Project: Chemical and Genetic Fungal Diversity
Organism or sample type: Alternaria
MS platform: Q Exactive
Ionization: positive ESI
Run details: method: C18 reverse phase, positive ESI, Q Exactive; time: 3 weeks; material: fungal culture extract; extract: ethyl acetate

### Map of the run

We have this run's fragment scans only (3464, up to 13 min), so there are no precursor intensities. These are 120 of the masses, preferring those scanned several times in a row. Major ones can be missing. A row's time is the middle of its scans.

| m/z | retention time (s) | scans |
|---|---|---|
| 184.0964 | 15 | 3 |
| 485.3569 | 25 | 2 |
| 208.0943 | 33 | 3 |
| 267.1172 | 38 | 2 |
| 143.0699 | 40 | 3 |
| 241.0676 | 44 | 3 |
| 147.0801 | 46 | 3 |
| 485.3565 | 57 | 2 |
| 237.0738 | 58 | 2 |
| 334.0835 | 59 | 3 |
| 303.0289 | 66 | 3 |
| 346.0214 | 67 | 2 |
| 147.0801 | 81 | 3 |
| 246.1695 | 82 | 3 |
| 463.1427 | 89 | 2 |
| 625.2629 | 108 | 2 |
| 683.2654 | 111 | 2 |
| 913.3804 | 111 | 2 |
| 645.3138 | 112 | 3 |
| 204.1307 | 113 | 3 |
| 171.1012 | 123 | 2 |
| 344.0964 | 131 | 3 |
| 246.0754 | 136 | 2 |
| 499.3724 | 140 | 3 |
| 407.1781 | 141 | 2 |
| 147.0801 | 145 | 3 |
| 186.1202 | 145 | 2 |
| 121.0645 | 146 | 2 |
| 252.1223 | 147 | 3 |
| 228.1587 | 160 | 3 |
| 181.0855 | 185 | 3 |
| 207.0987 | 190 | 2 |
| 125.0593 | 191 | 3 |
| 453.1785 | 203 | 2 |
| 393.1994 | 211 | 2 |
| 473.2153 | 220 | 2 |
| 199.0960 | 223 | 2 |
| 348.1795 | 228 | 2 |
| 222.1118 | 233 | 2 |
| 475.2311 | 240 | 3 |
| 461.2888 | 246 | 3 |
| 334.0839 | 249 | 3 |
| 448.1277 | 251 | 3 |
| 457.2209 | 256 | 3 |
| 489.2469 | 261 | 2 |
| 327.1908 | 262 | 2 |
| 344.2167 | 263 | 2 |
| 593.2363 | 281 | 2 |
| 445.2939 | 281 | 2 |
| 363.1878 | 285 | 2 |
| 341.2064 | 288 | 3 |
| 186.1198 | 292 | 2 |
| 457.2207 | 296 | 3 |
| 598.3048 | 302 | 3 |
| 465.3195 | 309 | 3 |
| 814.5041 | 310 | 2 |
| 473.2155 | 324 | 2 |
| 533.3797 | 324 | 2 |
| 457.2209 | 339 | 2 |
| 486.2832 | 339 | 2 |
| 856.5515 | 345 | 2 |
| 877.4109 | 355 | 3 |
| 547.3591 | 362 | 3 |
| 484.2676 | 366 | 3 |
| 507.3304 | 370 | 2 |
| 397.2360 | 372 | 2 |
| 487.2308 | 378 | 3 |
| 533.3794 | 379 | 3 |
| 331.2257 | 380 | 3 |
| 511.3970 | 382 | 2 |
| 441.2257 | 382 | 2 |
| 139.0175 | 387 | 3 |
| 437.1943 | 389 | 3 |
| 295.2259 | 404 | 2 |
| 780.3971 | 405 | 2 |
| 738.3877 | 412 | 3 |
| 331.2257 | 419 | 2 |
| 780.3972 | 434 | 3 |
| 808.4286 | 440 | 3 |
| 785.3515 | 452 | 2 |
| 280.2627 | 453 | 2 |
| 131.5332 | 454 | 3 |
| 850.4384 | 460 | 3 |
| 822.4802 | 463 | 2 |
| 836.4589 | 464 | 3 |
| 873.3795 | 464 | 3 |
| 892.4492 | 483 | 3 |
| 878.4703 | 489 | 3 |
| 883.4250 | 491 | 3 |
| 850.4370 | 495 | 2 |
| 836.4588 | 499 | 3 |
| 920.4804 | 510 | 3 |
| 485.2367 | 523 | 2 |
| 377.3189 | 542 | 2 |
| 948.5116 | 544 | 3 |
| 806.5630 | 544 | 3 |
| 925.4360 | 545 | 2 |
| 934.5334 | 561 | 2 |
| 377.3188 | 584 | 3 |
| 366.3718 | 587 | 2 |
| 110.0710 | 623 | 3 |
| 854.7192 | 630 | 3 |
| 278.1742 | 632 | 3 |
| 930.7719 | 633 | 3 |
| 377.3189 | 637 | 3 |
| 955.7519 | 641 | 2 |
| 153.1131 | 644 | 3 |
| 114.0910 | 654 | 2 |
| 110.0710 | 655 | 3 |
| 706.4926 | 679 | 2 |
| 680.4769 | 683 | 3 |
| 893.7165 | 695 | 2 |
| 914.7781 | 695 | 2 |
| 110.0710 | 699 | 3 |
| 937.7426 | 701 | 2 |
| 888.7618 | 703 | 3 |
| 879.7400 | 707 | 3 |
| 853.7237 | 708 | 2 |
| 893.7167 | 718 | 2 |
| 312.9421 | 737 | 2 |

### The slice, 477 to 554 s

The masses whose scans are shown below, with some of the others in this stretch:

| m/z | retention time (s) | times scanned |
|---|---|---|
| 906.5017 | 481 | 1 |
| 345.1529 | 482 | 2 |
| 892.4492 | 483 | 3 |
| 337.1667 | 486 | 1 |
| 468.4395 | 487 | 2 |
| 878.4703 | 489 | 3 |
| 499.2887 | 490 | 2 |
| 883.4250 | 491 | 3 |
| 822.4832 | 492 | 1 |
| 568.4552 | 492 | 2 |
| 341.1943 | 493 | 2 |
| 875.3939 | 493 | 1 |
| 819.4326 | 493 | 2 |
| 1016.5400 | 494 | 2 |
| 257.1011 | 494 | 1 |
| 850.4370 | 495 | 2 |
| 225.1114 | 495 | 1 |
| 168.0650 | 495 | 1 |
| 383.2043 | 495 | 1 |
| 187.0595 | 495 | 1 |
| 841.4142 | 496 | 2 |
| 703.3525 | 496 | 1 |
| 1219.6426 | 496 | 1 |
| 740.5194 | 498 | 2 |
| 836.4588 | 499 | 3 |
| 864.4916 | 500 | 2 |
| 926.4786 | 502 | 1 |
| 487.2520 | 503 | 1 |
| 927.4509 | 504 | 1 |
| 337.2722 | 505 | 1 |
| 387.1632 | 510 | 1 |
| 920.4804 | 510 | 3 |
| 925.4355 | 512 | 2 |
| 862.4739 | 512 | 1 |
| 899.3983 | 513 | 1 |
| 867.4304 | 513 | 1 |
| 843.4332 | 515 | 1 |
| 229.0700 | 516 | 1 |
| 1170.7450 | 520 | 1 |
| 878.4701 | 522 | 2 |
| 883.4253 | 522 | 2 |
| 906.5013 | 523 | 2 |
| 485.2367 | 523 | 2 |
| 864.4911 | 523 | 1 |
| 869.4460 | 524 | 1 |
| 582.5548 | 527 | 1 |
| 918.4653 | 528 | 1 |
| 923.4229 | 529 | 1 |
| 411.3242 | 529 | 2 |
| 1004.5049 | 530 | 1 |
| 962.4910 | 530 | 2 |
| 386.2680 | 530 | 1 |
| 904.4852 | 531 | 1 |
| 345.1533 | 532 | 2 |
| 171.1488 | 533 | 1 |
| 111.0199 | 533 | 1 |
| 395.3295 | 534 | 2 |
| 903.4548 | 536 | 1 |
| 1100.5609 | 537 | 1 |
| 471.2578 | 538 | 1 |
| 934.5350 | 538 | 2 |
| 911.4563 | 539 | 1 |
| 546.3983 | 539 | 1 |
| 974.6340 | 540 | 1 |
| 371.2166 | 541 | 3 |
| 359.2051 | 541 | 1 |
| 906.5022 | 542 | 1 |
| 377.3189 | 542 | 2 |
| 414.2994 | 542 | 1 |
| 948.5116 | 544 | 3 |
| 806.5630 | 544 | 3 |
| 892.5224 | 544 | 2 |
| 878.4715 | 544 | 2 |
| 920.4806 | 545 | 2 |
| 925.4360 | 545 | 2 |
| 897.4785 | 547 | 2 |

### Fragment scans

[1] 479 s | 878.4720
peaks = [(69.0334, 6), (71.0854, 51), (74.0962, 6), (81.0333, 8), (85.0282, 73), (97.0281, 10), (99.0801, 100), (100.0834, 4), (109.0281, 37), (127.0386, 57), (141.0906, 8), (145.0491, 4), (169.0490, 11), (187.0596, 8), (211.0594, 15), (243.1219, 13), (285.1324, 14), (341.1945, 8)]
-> Ion C42H72NO18+, likely [M+NH4]+ of C42H68O18; structure open. (p = 0.93).
Assigned peaks:
  69.0334: C4H5O+
  71.0854: C5H11+
  81.0333: C5H5O+
  85.0282: C4H5O2+
  97.0281: C5H5O2+
  99.0801: C6H11O+
  109.0281: C6H5O2+
  127.0386: C6H7O3+
  141.0906: C8H13O2+
  169.0490: C8H9O4+
  187.0596: C8H11O5+
  211.0594: C10H11O5+
  243.1219: C12H19O5+
  285.1324: C14H21O6+
  341.1945: C18H29O6+

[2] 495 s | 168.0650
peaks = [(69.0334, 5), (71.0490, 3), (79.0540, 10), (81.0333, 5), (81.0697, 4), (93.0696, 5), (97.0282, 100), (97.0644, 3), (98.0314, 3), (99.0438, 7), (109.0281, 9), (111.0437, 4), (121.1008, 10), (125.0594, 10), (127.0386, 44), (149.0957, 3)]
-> Composition C8H10NO3+; not identified further. (p = 0.96).
Assigned peaks:
  69.0334: C4H5O+ (C4H5NO2 lost)
  79.0540: C6H7+ (C2H3NO3 lost)
  81.0333: C5H5O+ (C3H5NO2 lost)
  81.0697: C6H9+ (C2HNO3 lost)
  93.0696: C7H9+ (CHNO3 lost)
  97.0282: C5H5O2+ (C3H5NO lost)
  99.0438: C5H7O2+ (C3H3NO lost)
  109.0281: C6H5O2+ (C2H5NO lost)
  111.0437: C6H7O2+ (C2H3NO lost)
  125.0594: C7H9O2+ (HNCO lost)
  127.0386: C6H7O3+ (C2H3N lost)

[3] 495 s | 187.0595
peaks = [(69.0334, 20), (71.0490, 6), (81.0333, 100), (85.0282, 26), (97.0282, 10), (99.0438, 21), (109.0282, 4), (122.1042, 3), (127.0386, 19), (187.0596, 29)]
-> Composition C8H11O5+; not identified further. (p = 1.00).
Structure candidates for C8H12O6 [M+H-H2O]+, most likely first:
  CC(=O)OC1C(O)C2COC(O2)C1O 0.24
  CC(=O)OC1C2OCC(O2)C(O)C1O 0.23
  not listed 0.53
Assigned peaks:
  69.0334: C4H5O+ (C4H6O4 lost)
  71.0490: C4H7O+ (C4H4O4 lost)
  81.0333: C5H5O+ (C3H6O4 lost)
  85.0282: C4H5O2+ (C4H6O3 lost)
  97.0282: C5H5O2+ (C3H6O3 lost)
  99.0438: C5H7O2+ (C3H4O3 lost)
  109.0282: C6H5O2+ (C2H6O3 lost)
  127.0386: C6H7O3+ (C2H4O2 lost)
  187.0596: precursor

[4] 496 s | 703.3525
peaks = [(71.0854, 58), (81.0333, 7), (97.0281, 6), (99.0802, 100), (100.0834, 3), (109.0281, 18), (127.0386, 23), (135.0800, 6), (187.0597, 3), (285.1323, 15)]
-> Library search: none. Tentative formulas, best first: C34H55O15+, score 0.43. By mass alone: 135.0800 C9H11O+, 127.0386 C6H7O3+, 109.0281 C6H5O2+, 99.0802 C6H11O+, 97.0281 C5H5O2+, 81.0333 C5H5O+, 71.0854 C5H11+.

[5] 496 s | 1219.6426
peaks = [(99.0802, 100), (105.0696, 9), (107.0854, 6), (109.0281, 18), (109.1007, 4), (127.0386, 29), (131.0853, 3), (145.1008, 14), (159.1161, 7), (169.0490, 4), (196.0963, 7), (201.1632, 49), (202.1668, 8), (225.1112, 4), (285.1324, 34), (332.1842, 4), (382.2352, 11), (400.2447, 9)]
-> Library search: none. No confident formula. By mass alone: 159.1161 C12H15+, 145.1008 C11H13+, 127.0386 C6H7O3+, 109.0281 C6H5O2+, 107.0854 C8H11+, 105.0696 C8H9+, 99.0802 C6H11O+.

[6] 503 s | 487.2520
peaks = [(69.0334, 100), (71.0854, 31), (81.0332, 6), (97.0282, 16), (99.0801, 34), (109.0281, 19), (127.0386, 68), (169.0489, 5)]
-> Composition C24H39O10+; not identified further. (p = 0.99).
Assigned peaks:
  69.0334: C4H5O+
  71.0854: C5H11+
  81.0332: C5H5O+
  97.0282: C5H5O2+
  99.0801: C6H11O+
  109.0281: C6H5O2+
  127.0386: C6H7O3+
  169.0489: C8H9O4+

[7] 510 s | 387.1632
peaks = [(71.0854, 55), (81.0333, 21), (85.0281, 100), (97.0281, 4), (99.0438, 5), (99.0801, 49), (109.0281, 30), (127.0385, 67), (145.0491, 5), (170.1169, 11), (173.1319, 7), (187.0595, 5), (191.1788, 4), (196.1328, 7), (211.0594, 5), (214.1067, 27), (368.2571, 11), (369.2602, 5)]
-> Best ion formula, uncertain: C18H27O9+. (p = 0.63).
Assigned peaks:
  71.0854: C5H11+
  81.0333: C5H5O+
  85.0281: C4H5O2+
  97.0281: C5H5O2+
  99.0438: C5H7O2+
  99.0801: C6H11O+
  109.0281: C6H5O2+
  127.0385: C6H7O3+
  145.0491: C6H9O4+
  173.1319: C13H17+
  187.0595: C8H11O5+
  191.1788: C14H23+ (C4H4O9 lost)
  211.0594: C10H11O5+ (C8H16O4 lost)

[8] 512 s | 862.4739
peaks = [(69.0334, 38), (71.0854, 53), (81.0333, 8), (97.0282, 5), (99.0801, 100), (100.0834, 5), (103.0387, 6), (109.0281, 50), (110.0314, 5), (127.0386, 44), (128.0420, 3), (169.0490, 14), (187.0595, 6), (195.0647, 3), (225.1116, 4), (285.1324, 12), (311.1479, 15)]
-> Best ion formula, uncertain: C42H72NO17+. (p = 0.51).
Assigned peaks:
  69.0334: C4H5O+
  71.0854: C5H11+
  81.0333: C5H5O+
  97.0282: C5H5O2+
  99.0801: C6H11O+
  103.0387: C4H7O3+
  109.0281: C6H5O2+
  127.0386: C6H7O3+
  169.0490: C8H9O4+
  187.0595: C8H11O5+
  225.1116: C12H17O4+
  285.1324: C14H21O6+
  311.1479: C16H23O6+

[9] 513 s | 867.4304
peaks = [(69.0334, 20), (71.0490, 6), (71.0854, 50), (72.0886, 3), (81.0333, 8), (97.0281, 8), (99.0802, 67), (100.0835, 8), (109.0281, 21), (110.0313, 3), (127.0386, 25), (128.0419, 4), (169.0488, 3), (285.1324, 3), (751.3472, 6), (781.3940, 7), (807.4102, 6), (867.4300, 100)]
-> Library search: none. No confident formula. By mass alone: 127.0386 C6H7O3+, 109.0281 C6H5O2+, 99.0802 C6H11O+, 97.0281 C5H5O2+, 81.0333 C5H5O+, 71.0854 C5H11+, 71.0490 C4H7O+, 69.0334 C4H5O+.

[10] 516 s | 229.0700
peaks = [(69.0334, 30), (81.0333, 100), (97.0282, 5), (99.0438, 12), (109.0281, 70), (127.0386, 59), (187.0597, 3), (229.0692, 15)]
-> Composition C10H13O6+; not identified further. (p = 1.00).
Assigned peaks:
  69.0334: C4H5O+ (C6H8O5 lost)
  81.0333: C5H5O+ (C5H8O5 lost)
  97.0282: C5H5O2+ (C5H8O4 lost)
  99.0438: C5H7O2+ (C5H6O4 lost)
  109.0281: C6H5O2+ (C4H8O4 lost)
  127.0386: C6H7O3+ (C4H6O3 lost)
  229.0692: precursor

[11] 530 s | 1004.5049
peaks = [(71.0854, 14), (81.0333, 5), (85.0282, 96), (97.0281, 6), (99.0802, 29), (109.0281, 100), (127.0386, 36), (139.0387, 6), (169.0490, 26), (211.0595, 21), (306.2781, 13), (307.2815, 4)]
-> Ion C48H78NO21+, likely [M+NH4]+ of C48H74O21; structure open. (p = 0.95).
Assigned peaks:
  71.0854: C5H11+
  81.0333: C5H5O+
  85.0282: C4H5O2+
  97.0281: C5H5O2+
  99.0802: C6H11O+
  109.0281: C6H5O2+
  127.0386: C6H7O3+
  139.0387: C7H7O3+
  169.0490: C8H9O4+
  211.0595: C10H11O5+
  306.2781: C20H36NO+

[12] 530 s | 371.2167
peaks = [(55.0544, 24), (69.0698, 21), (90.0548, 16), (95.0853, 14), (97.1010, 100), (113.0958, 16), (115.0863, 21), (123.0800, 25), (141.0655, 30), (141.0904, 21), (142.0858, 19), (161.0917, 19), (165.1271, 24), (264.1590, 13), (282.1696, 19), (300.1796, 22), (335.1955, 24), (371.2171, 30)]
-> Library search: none. Tentative formulas, best first: C18H31N2O6+, score 0.76. The first would be C18H30N2O6 as [M+H]+. Under C18H31N2O6+: peaks explained: 335.1955 C18H27N2O4+, 300.1796 C15H26NO5+, 282.1696 C15H24NO4+, 264.1590 C15H22NO3+, 165.1271 C11H17O+, 161.0917 C6H13N2O3+, 142.0858 C7H12NO2+, 141.0904 C8H13O2+, 141.0655 C6H9N2O2+, 123.0800 C8H11O+, 115.0863 C5H11N2O+, 113.0958 C7H13O+, 97.1010 C7H13+, 95.0853 C7H11+, 90.0548 C3H8NO2+, 69.0698 C5H9+, 55.0544 C4H7+. Neutral losses: 2 H2O to 335.1955.

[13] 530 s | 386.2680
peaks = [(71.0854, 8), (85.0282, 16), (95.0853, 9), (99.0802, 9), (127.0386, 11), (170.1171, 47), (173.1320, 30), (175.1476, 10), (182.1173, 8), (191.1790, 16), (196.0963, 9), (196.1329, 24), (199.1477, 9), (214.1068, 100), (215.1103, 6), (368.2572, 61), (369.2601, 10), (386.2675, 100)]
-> Ion C24H36NO3+, likely [M+H]+ of C24H35NO3; structure open. (p = 0.90).
Assigned peaks:
  71.0854: C5H11+
  85.0282: C4H5O2+
  95.0853: C7H11+
  99.0802: C6H11O+
  127.0386: C6H7O3+
  170.1171: C9H16NO2+
  173.1320: C13H17+
  175.1476: C13H19+
  182.1173: C10H16NO2+
  191.1790: C14H23+ (C10H13NO3 lost)
  196.0963: C10H14NO3+ (C14H22 lost)
  196.1329: C11H18NO2+ (C13H18O lost)
  199.1477: C15H19+ (C9H17NO3 lost)
  368.2572: C24H34NO2+ (H2O lost)
  386.2675: precursor

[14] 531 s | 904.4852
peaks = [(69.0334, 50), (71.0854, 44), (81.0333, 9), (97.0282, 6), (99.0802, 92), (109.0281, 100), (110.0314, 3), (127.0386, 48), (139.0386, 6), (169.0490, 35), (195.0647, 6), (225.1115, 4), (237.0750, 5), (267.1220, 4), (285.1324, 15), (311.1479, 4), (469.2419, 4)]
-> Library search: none. No confident formula. By mass alone: 169.0490 C8H9O4+, 139.0386 C7H7O3+, 127.0386 C6H7O3+, 109.0281 C6H5O2+, 99.0802 C6H11O+, 97.0282 C5H5O2+, 81.0333 C5H5O+, 71.0854 C5H11+, 69.0334 C4H5O+.

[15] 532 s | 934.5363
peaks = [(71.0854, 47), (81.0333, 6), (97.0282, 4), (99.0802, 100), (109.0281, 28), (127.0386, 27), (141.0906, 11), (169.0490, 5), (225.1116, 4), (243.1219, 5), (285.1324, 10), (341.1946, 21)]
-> Ion C46H80NO18+, likely [M+NH4]+ of C46H76O18; structure open. (p = 0.89).
Assigned peaks:
  71.0854: C5H11+
  81.0333: C5H5O+
  97.0282: C5H5O2+
  99.0802: C6H11O+
  109.0281: C6H5O2+
  127.0386: C6H7O3+
  141.0906: C8H13O2+
  169.0490: C8H9O4+
  225.1116: C12H17O4+
  243.1219: C12H19O5+
  285.1324: C14H21O6+
  341.1946: C18H29O6+

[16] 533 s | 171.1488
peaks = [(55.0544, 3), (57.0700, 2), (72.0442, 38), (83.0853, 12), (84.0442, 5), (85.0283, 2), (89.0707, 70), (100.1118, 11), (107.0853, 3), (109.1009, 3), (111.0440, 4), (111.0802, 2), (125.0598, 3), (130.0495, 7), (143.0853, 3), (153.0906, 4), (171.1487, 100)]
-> [M+H]+ of C9H18N2O; best candidate, uncertain: 3-Cyclohexyl-1,1-dimethylurea, CN(C)C(=O)NC1CCCCC1. (p = 0.63).
Structure candidates for C9H18N2O [M+H]+, most likely first:
  3-Cyclohexyl-1,1-dimethylurea, CN(C)C(=O)NC1CCCCC1 0.63
  not listed 0.37
Assigned peaks:
  55.0544: C4H7+ (C5H12N2O lost)
  72.0442: C3H6NO+ (C6H13N lost)
  83.0853: C6H11+ (C3H8N2O lost)
  84.0442: C4H6NO+ (C5H13N lost)
  89.0707: C3H9N2O+ (C6H10 lost)
  100.1118: C6H14N+ (C3H5NO lost)
  107.0853: C8H11+
  109.1009: C8H13+ (CH6N2O lost)
  171.1487: precursor

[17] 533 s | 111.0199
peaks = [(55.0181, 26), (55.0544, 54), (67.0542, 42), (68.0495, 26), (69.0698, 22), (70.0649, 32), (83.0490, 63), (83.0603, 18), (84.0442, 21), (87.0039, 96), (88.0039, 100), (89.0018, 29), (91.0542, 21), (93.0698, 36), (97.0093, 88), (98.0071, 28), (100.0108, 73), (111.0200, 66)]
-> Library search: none. No confident formula. By mass alone: 55.0181 C3H3O+.

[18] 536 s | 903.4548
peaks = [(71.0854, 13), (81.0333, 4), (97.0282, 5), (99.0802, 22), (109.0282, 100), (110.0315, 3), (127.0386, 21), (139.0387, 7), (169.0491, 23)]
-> Best ion formula, uncertain: C44H71O19+. This ion alone may not settle the call. (p = 0.84).
Assigned peaks:
  71.0854: C5H11+
  81.0333: C5H5O+
  97.0282: C5H5O2+
  99.0802: C6H11O+
  109.0282: C6H5O2+
  127.0386: C6H7O3+
  139.0387: C7H7O3+
  169.0491: C8H9O4+

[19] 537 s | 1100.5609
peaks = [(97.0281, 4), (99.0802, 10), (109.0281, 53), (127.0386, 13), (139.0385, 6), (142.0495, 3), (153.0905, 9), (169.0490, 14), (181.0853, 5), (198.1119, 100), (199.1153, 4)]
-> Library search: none. No confident formula. By mass alone: 169.0490 C8H9O4+, 139.0385 C7H7O3+, 127.0386 C6H7O3+, 109.0281 C6H5O2+, 99.0802 C6H11O+.

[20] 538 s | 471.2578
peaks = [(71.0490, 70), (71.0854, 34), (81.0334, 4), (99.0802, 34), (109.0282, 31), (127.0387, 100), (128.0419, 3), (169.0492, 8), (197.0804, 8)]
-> Best ion formula, uncertain: C24H39O9+. (p = 0.84).
Assigned peaks:
  71.0490: C4H7O+
  71.0854: C5H11+
  99.0802: C6H11O+
  109.0282: C6H5O2+
  127.0387: C6H7O3+
  169.0492: C8H9O4+
  197.0804: C10H13O4+

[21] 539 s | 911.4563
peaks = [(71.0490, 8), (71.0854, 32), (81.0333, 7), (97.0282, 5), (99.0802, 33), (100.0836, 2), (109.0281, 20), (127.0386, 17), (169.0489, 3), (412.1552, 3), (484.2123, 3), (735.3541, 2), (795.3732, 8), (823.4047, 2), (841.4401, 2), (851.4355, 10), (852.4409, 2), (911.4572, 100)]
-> Ion C44H72NaO18+, likely [M+Na]+ of C44H72O18; structure open. (p = 0.81).
Assigned peaks:
  71.0490: C4H7O+
  71.0854: C5H11+
  81.0333: C5H5O+
  97.0282: C5H5O2+
  99.0802: C6H11O+
  109.0281: C6H5O2+
  127.0386: C6H7O3+
  169.0489: C8H9O4+
  735.3541: C36H56NaO14+ (C8H16O4 lost)
  795.3732: C38H60NaO16+ (C6H12O2 lost)
  823.4047: C40H64NaO16+ (C4H8O2 lost)
  851.4355: C42H68NaO16+ (C2H4O2 lost)
  911.4572: precursor

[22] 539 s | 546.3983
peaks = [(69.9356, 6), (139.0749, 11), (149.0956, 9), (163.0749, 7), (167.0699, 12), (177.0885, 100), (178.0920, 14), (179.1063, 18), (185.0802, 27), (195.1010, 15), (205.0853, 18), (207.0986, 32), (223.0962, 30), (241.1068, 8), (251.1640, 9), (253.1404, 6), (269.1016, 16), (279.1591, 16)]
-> Best ion formula, uncertain: C29H56NO8+. (p = 0.56).
Assigned peaks:
  139.0749: C8H11O2+
  149.0956: C10H13O+
  163.0749: C10H11O2+
  167.0699: C9H11O3+
  179.1063: C11H15O2+
  185.0802: C9H13O4+
  195.1010: C11H15O3+
  205.0853: C12H13O3+
  223.0962: C12H15O4+
  241.1068: C12H17O5+
  251.1640: C15H23O3+
  269.1016: C13H17O6+
  279.1591: C16H23O4+

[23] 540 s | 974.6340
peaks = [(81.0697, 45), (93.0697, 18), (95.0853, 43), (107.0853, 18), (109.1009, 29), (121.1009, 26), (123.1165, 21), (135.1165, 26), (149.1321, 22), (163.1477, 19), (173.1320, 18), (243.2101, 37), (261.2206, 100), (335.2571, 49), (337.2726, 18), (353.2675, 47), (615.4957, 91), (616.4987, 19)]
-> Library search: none. No confident formula. By mass alone: 173.1320 C13H17+, 163.1477 C12H19+, 149.1321 C11H17+, 135.1165 C10H15+, 123.1165 C9H15+, 121.1009 C9H13+, 109.1009 C8H13+, 107.0853 C8H11+, 95.0853 C7H11+, 93.0697 C7H9+, 81.0697 C6H9+.

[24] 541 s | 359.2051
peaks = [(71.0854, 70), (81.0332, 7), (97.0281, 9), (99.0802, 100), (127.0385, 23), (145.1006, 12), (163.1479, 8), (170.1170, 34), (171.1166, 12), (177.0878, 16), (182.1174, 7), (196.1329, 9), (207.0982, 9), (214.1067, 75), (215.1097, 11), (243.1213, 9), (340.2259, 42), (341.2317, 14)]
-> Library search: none. No confident formula. By mass alone: 171.1166 C13H15+, 170.1170 C9H16NO2+, 163.1479 C12H19+, 145.1006 C11H13+, 127.0385 C6H7O3+, 99.0802 C6H11O+, 97.0281 C5H5O2+, 81.0332 C5H5O+, 71.0854 C5H11+.

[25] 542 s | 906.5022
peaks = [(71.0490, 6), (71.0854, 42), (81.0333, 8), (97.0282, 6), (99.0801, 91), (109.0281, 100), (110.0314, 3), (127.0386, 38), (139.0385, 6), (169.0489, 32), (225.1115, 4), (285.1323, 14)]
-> Comes out with scan 21, and the two masses fit one molecule, C44H72O18, as [M+Na]+ there and [M+NH4]+ here. The ion is then C44H76NO18+.
Assigned peaks:
  71.0490: C4H7O+
  71.0854: C5H11+
  81.0333: C5H5O+
  97.0282: C5H5O2+
  99.0801: C6H11O+
  109.0281: C6H5O2+
  127.0386: C6H7O3+
  139.0385: C7H7O3+
  169.0489: C8H9O4+
  225.1115: C12H17O4+
  285.1323: C14H21O6+

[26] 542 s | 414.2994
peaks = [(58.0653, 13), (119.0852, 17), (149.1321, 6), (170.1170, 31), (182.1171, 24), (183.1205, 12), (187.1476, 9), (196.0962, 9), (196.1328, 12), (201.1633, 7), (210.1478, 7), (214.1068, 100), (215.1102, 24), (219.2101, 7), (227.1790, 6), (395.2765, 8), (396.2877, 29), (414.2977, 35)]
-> Ion C26H40NO3+, likely [M+H]+ of C26H39NO3; structure open.

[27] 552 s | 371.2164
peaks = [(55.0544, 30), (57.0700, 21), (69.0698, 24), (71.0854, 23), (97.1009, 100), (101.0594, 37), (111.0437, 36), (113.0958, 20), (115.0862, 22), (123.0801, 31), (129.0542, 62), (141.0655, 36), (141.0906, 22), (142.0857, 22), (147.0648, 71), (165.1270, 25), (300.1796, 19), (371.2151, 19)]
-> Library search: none. Tentative formulas, best first: C18H31N2O6+, score 0.78. The first would be C18H30N2O6 as [M+H]+. Under C18H31N2O6+: assigned ions: 300.1796 C15H26NO5+, 165.1270 C11H17O+, 147.0648 C6H11O4+, 142.0857 C7H12NO2+, 141.0906 C8H13O2+, 141.0655 C6H9N2O2+, 129.0542 C6H9O3+, 123.0801 C8H11O+, 115.0862 C5H11N2O+, 113.0958 C7H13O+, 111.0437 C6H7O2+, 101.0594 C5H9O2+, 97.1009 C7H13+, 71.0854 C5H11+, 69.0698 C5H9+, 57.0700 C4H9+, 55.0544 C4H7+.

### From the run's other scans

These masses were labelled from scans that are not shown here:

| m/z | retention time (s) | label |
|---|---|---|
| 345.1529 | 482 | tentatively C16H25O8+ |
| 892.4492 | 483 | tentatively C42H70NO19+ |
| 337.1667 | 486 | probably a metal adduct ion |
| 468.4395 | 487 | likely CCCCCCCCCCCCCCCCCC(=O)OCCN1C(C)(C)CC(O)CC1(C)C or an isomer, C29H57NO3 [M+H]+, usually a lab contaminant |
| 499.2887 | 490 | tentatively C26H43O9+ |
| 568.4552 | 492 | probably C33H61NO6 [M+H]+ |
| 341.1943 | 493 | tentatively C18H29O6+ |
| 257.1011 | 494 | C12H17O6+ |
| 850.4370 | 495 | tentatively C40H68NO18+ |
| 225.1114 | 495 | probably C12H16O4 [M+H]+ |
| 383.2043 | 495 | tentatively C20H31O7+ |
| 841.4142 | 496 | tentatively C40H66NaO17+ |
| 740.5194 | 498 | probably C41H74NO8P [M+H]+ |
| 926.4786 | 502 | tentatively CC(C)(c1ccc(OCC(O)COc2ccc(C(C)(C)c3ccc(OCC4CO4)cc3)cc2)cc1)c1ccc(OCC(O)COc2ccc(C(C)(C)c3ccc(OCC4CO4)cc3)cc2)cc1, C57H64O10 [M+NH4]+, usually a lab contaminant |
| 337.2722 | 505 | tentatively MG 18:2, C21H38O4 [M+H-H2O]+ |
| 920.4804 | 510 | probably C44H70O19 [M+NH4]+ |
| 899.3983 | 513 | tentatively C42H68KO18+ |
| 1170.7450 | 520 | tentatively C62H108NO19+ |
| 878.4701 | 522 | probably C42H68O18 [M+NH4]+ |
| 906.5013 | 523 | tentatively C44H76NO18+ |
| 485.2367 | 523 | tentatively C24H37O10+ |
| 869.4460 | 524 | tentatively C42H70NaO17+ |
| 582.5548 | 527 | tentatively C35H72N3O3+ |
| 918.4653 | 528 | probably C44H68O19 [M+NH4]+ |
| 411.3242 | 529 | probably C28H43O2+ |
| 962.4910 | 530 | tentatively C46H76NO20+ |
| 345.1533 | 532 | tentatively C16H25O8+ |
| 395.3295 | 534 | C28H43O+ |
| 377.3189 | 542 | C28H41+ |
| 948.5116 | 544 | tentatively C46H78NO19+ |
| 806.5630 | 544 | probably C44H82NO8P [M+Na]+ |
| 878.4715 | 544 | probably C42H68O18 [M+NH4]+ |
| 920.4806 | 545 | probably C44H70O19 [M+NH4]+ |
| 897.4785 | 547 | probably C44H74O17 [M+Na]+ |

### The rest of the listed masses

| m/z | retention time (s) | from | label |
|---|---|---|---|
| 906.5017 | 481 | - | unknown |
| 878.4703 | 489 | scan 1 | probably C42H68O18 [M+NH4]+ |
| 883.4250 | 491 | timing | probably [M+Na]+ of the molecule that gives 878.4703 (C42H68O18) |
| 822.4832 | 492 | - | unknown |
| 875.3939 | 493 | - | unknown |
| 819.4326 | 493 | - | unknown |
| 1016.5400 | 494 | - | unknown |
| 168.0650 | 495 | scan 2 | C8H10NO3+ |
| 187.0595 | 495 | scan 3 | C8H11O5+ |
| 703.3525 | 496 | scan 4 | unknown |
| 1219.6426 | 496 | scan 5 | unknown |
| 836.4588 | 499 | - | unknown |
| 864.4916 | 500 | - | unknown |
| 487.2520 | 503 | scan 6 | C24H39O10+ |
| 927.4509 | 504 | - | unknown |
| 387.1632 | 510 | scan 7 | tentatively C18H27O9+ |
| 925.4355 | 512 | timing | probably [M+Na]+ of the molecule that gives 920.4804 (C44H70O19) |
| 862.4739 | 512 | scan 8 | tentatively C42H72NO17+ |
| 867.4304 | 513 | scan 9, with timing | probably [M+H-2H2O]+ of the molecule that gives 920.4804 (C44H70O19) |
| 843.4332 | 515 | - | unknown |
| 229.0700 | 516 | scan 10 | C10H13O6+ |
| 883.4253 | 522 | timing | probably [M+Na]+ of the molecule that gives 878.4701 (C42H68O18) |
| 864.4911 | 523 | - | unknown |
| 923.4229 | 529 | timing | probably [M+Na]+ of the molecule that gives 918.4653 (C44H68O19) |
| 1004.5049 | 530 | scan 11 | probably C48H74O21 [M+NH4]+ |
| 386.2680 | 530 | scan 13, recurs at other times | probably C24H35NO3 [M+H]+ (perhaps background, or a peak's tail) |
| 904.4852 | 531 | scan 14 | unknown |
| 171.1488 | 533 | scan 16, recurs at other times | tentatively 3-Cyclohexyl-1,1-dimethylurea, C9H18N2O [M+H]+ (perhaps background, or a peak's tail) |
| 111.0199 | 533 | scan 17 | unknown |
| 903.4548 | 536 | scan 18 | tentatively C44H71O19+ |
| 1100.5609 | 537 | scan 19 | unknown |
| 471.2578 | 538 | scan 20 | tentatively C24H39O9+ |
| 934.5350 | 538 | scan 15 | probably C46H76O18 [M+NH4]+ |
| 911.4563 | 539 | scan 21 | probably C44H72O18 [M+Na]+ |
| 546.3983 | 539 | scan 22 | tentatively C29H56NO8+ |
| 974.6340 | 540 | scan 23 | unknown |
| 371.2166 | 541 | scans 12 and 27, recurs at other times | unknown (perhaps background, or a peak's tail) |
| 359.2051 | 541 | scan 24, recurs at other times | unknown (perhaps background, or a peak's tail) |
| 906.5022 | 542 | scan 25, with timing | probably [M+NH4]+ of the molecule that gives 911.4563 (C44H72O18) |
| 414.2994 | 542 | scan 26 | probably C26H39NO3 [M+H]+ |
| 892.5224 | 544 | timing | probably [M+NH4]+ of the molecule that gives 897.4785 (C44H74O17) |
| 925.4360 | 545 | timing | probably [M+Na]+ of the molecule that gives 920.4806 (C44H70O19) |

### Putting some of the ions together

- At 489 s, 2 masses probably come from one molecule, C42H68O18: 878.4703 [M+NH4]+ and 883.4250 [M+Na]+.
- At 510 s, 3 masses probably come from one molecule, C44H70O19: 920.4804 [M+NH4]+, 925.4355 [M+Na]+ and 867.4304 [M+H-2H2O]+.
- At 522 s, 2 masses probably come from one molecule, C42H68O18: 878.4701 [M+NH4]+ and 883.4253 [M+Na]+.
- At 528 s, 2 masses probably come from one molecule, C44H68O19: 918.4653 [M+NH4]+ and 923.4229 [M+Na]+.
- At 539 s, 2 masses probably come from one molecule, C44H72O18: 911.4563 [M+Na]+ and 906.5022 [M+NH4]+.
- At 545 s, 2 masses probably come from one molecule, C44H70O19: 920.4806 [M+NH4]+ and 925.4360 [M+Na]+.
- At 547 s, 2 masses probably come from one molecule, C44H74O17: 897.4785 [M+Na]+ and 892.5224 [M+NH4]+.